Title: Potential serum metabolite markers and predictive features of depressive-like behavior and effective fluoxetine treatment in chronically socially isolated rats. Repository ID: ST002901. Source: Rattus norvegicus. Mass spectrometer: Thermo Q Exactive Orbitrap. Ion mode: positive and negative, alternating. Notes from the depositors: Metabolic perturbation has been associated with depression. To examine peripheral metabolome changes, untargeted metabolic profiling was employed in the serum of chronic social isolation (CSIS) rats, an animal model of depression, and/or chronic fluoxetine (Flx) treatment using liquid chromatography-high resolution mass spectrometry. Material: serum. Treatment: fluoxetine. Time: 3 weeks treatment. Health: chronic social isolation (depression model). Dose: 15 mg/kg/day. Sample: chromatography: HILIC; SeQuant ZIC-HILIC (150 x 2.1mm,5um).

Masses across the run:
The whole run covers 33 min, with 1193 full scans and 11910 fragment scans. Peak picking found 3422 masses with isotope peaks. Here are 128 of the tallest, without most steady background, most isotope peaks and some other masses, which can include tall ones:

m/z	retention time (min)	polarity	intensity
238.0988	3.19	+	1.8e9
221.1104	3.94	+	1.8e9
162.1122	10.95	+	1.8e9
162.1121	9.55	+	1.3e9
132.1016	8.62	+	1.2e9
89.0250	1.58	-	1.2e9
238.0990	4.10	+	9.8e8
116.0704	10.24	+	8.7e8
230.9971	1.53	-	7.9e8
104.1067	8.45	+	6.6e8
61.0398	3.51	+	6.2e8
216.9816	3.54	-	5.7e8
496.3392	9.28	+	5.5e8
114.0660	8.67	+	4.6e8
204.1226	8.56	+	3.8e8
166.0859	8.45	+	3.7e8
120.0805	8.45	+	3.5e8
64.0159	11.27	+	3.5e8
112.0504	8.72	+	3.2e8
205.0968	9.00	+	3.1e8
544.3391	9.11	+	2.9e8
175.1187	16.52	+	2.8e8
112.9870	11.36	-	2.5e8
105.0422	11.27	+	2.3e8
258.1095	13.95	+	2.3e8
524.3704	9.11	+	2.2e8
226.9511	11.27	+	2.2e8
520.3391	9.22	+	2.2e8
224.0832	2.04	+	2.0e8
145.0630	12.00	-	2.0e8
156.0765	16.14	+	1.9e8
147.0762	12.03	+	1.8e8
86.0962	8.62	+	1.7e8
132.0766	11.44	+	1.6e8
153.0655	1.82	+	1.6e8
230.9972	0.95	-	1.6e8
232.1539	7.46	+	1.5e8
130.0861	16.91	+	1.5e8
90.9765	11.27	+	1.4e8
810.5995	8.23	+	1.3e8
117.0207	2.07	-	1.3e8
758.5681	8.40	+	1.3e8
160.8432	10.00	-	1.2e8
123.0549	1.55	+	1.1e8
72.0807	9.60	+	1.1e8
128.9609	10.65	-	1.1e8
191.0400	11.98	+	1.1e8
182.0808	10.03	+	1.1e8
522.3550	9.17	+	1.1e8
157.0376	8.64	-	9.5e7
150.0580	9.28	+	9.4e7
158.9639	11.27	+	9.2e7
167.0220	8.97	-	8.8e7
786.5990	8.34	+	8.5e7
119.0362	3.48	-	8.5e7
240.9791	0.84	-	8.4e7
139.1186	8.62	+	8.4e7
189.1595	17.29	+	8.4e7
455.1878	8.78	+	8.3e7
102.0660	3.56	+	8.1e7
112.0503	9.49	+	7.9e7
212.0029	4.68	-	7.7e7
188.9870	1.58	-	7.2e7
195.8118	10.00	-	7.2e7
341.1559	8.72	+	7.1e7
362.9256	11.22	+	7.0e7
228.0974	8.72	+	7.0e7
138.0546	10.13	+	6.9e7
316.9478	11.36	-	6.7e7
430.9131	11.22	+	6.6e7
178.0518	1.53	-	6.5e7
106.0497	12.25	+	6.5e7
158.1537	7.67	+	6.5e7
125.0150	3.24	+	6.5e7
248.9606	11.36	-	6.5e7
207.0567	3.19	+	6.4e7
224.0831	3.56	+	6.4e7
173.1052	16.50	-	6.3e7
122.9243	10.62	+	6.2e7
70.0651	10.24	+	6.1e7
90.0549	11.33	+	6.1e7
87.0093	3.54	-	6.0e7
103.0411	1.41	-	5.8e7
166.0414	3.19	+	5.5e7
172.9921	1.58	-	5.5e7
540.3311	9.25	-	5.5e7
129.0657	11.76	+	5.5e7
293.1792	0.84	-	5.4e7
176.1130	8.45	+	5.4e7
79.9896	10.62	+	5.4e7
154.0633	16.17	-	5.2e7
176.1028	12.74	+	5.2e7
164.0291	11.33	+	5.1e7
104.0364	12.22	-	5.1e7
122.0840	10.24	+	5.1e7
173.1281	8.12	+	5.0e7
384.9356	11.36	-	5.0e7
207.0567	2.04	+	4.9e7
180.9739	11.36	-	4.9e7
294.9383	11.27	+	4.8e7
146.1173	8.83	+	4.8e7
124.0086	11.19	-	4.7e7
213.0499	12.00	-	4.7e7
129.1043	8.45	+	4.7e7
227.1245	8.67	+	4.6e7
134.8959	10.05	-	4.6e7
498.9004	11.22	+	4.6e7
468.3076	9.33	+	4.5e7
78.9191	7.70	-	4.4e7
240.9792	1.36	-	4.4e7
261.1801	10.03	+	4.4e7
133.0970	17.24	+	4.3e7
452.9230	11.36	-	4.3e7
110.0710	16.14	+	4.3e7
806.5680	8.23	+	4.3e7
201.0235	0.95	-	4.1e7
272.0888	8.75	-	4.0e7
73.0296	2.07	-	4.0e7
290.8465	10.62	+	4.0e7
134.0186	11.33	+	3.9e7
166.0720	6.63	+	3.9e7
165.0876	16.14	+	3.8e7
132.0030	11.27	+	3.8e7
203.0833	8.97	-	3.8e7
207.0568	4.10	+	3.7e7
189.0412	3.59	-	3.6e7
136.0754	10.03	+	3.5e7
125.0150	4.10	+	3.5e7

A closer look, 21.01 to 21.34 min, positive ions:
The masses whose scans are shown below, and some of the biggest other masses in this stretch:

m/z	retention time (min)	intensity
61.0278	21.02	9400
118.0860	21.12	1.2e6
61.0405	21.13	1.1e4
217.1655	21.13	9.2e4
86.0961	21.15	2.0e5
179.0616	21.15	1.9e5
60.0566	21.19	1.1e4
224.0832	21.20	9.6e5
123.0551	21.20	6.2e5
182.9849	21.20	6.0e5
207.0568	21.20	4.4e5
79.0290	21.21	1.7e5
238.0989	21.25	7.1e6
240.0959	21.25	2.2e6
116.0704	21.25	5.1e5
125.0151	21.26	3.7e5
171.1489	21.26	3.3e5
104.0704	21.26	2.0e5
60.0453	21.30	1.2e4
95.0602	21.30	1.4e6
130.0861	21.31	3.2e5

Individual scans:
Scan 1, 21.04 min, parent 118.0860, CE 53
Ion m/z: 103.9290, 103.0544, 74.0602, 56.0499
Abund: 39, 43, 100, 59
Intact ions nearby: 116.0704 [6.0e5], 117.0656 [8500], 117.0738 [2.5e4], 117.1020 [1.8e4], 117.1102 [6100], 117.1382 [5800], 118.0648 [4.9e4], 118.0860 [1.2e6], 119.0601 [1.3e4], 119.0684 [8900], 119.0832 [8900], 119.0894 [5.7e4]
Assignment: Ion formula C5H12NO2+; adduct and structure open.

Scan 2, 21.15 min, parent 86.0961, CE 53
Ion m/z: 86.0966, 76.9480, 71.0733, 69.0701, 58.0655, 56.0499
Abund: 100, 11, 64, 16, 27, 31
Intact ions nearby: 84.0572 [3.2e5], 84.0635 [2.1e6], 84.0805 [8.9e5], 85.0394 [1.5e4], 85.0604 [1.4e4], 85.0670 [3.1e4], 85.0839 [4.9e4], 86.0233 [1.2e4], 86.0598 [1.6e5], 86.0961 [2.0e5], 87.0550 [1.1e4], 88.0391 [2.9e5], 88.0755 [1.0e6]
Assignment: Ion formula C5H12N+; adduct and structure open. Likely class: Organonitrogen compounds.

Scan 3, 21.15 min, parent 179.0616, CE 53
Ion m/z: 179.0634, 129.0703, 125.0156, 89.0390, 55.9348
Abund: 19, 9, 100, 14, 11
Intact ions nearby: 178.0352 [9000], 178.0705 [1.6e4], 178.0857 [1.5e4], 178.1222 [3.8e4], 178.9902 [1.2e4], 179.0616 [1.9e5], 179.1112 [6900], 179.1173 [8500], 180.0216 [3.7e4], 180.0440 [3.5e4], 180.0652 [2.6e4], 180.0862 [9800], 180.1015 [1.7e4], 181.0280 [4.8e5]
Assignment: Assigned ions: 129.0703 C10H9+, 125.0156 C7H6Cl+, 89.0390 C7H5+. Tentative composition C11H12Cl+.
Chance of each structure for C11H13ClO [M+H-H2O]+: 1-(4-chlorophenyl)cyclopentan-1-ol, OC1(c2ccc(Cl)cc2)CCCC1 (13%) | 1-(2-chlorophenyl)cyclopentan-1-ol, OC1(c2ccccc2Cl)CCCC1 (6%) | not listed (81%)

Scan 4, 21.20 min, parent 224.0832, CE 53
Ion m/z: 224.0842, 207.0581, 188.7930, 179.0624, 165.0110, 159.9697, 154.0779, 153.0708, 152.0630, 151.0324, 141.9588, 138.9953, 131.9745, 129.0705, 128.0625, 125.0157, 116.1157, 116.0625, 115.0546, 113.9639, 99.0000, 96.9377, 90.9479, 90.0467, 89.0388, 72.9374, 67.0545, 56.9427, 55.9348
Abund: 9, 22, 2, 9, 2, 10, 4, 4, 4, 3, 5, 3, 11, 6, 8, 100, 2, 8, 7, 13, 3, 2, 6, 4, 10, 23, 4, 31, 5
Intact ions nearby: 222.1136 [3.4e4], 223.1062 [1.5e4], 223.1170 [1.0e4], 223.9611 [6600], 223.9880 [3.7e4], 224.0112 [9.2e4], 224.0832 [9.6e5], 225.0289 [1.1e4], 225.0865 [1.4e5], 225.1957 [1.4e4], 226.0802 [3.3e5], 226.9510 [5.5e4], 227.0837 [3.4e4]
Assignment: Ion formula C12H15ClNO+; adduct and structure open. Likely class: Benzene and substituted derivatives.

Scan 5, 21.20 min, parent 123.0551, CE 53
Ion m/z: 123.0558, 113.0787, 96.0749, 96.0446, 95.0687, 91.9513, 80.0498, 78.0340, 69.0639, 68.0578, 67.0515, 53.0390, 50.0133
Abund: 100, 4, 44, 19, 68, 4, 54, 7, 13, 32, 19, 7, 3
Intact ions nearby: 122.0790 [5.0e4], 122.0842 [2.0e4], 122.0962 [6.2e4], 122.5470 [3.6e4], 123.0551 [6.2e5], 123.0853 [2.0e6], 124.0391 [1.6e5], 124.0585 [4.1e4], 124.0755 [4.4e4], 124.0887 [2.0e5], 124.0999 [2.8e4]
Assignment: Fragments: 96.0446 C5H6NO+, 80.0498 C5H6N+, 78.0340 C5H4N+, 53.0390 C4H5+. Ion formula C6H7N2O+; adduct and structure open. The spectrum may be mixed.

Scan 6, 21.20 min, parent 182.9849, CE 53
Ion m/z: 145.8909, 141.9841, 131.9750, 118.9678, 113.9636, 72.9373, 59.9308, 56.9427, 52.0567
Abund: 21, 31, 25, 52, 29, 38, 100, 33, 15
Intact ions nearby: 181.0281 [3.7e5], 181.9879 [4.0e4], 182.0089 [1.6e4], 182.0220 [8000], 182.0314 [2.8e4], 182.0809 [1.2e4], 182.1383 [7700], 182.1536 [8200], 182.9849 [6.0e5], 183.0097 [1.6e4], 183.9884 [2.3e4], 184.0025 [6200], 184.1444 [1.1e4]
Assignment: Reads as inorganic or metal-containing ion.

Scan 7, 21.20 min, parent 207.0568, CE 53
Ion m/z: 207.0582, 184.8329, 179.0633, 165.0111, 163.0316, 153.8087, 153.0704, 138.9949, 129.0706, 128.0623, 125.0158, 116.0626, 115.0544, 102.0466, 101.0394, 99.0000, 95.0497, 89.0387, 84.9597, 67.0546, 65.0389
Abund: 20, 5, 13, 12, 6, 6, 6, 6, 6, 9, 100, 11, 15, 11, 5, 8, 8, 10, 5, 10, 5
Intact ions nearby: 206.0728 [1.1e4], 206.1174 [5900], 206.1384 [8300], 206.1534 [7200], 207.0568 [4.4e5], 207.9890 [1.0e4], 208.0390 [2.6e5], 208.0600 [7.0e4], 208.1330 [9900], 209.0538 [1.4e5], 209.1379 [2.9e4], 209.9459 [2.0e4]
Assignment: Peaks explained: 179.0633 C11H12Cl+, 125.0158 C7H6Cl+, 115.0544 C9H7+. Ion formula C12H12ClO+; adduct and structure open.

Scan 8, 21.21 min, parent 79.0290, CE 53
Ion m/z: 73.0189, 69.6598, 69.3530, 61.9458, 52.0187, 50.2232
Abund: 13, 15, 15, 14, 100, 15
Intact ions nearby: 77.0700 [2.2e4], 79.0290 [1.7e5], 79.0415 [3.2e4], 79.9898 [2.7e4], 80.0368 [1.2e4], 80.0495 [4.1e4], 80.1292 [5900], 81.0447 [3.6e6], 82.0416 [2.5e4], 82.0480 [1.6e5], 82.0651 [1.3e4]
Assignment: Ion C4H3N2+, likely [M+H]+ of C4H2N2; structure open.
Chance of each structure for C4H2N2 [M+H]+: fumaronitrile, N#CC=CC#N (12%) | not listed (88%)

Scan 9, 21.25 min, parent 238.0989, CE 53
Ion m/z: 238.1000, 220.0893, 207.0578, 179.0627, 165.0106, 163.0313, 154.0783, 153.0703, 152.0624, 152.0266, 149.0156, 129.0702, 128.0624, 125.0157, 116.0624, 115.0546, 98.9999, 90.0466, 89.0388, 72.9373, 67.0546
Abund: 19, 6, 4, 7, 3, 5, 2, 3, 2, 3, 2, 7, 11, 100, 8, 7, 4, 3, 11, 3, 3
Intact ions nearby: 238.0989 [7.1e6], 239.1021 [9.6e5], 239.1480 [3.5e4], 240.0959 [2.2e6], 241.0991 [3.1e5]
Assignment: Neutral formula C13H16ClNO ([M+H]+); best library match Ketamine, SMILES CNC1(c2ccccc2Cl)CCCCC1=O. Belongs to Benzenoids > Benzene and substituted derivatives.

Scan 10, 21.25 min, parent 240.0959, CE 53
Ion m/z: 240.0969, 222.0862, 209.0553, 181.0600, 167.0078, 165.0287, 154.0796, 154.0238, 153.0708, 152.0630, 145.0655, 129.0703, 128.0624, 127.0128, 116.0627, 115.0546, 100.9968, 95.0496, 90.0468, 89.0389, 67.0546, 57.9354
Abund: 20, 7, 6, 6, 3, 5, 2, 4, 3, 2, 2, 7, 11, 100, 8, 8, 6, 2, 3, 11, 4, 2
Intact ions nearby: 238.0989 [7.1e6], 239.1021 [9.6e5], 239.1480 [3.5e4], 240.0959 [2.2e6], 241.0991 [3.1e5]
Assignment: Ion formula C13H17ClNO+; adduct and structure open. What was isolated is the M+2 isotope of that ion.

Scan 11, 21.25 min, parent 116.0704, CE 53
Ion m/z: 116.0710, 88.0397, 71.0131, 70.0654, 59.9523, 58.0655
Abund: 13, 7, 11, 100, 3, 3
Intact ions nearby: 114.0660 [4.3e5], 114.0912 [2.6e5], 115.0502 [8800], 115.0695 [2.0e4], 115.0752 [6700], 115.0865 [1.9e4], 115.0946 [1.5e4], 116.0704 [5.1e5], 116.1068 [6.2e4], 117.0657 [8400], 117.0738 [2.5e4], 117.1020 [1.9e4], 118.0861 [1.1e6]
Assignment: Tentatively Proline, O=C(O)C1CCCN1 (C5H9NO2, [M+H]+). Likely class: Carboxylic acids and derivatives.
Chance of each structure for C5H9NO2 [M+H]+: Proline, O=C(O)C1CCCN1 (59%) | not listed (41%)

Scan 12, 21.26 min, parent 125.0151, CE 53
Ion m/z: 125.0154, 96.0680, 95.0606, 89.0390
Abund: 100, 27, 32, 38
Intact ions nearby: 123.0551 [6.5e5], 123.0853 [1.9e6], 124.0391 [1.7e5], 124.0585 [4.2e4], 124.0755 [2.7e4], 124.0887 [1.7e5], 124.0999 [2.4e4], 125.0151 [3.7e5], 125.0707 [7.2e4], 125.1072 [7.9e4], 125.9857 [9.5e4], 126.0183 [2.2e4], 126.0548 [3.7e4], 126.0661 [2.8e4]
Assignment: Ion formula C7H6Cl+; adduct and structure open. A better scan would help confirm this.

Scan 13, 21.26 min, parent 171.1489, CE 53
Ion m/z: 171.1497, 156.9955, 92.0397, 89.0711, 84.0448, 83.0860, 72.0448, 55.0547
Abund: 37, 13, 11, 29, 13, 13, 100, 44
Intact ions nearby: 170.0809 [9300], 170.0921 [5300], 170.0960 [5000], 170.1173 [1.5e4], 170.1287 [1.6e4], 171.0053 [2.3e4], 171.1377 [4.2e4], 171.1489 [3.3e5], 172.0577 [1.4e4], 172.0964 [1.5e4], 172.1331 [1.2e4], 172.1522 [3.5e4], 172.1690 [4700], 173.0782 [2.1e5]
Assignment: Ion C9H19N2O+, likely [M+H]+ of C9H18N2O; structure open.
Chance of each structure for C9H18N2O [M+H]+: 3-Cyclohexyl-1,1-dimethylurea, CN(C)C(=O)NC1CCCCC1 (29%) | N,N,4,4,6-pentamethyl-5,6-dihydro-1,3-oxazin-2-amine, CC1CC(C)(C)N=C(N(C)C)O1 (10%) | not listed (61%)

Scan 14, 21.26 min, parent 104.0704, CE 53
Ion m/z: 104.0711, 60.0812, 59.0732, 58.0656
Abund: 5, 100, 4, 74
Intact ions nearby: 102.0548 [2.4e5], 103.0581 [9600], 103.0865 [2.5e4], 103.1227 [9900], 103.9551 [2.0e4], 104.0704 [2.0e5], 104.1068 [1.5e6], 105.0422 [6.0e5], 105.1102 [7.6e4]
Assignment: Ion C4H10NO2+, likely [M+H]+ of C4H9NO2; structure open. The spectrum may be mixed.

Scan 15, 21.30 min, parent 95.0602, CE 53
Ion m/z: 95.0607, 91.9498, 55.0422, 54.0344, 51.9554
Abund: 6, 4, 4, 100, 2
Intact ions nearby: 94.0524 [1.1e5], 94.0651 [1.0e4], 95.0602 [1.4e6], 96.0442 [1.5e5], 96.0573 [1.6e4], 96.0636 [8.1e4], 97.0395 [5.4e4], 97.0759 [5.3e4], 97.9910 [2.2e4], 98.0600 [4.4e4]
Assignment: Ion formula C5H7N2+; adduct and structure open.

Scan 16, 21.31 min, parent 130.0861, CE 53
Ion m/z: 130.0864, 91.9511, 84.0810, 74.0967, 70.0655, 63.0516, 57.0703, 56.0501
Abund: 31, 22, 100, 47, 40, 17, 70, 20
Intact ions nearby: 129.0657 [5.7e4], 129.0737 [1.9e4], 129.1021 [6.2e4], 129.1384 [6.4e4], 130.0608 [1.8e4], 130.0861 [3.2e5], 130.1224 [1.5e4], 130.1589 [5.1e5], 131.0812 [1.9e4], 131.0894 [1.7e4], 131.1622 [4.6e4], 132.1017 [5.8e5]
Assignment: Ion C6H12NO2+, likely [M+H]+ of C6H11NO2; structure open.
Chance of each structure for C6H11NO2 [M+H]+: 2-iminohexanoic acid, CCCCC(=N)C(=O)O (4%) | 2-imino-3-methylpentanoic acid, CCC(C)C(=N)C(=O)O (4%) | Pipecolic acid, O=C(O)C1CCCCN1 (3%) | not listed (89%)

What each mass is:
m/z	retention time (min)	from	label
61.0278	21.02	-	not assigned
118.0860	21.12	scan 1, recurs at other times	C5H12NO2+ (perhaps background, or a peak's tail)
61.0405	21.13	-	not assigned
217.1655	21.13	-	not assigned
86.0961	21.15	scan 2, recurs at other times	C5H12N+ (perhaps background, or a peak's tail)
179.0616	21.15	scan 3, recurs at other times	tentatively C11H12Cl+ (perhaps background, or a peak's tail)
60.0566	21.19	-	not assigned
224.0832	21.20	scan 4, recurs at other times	C12H15ClNO+ (perhaps background, or a peak's tail)
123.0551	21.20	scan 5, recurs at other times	probably C6H7N2O+ (the spectrum may be mixed) (perhaps background, or a peak's tail)
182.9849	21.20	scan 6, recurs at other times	probably an inorganic or metal-containing ion (perhaps background, or a peak's tail)
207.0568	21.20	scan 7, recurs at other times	C12H12ClO+ (perhaps background, or a peak's tail)
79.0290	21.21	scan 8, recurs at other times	probably C4H2N2 [M+H]+ (perhaps background, or a peak's tail)
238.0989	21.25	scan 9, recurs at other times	putatively Ketamine, C13H16ClNO [M+H]+ (perhaps background, or a peak's tail)
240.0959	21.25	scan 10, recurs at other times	perhaps an isotope peak of C13H17ClNO+ (perhaps background, or a peak's tail)
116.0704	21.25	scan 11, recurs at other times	tentatively Proline, C5H9NO2 [M+H]+ (perhaps background, or a peak's tail)
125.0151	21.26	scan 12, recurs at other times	probably C7H6Cl+ (perhaps background, or a peak's tail)
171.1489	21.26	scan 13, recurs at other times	probably C9H18N2O [M+H]+ (perhaps background, or a peak's tail)
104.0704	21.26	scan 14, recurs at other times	probably C4H9NO2 [M+H]+ (the spectrum may be mixed) (perhaps background, or a peak's tail)
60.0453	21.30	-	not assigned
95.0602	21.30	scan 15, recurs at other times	C5H7N2+ (perhaps background, or a peak's tail)
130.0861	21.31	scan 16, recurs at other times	probably C6H11NO2 [M+H]+ (perhaps background, or a peak's tail)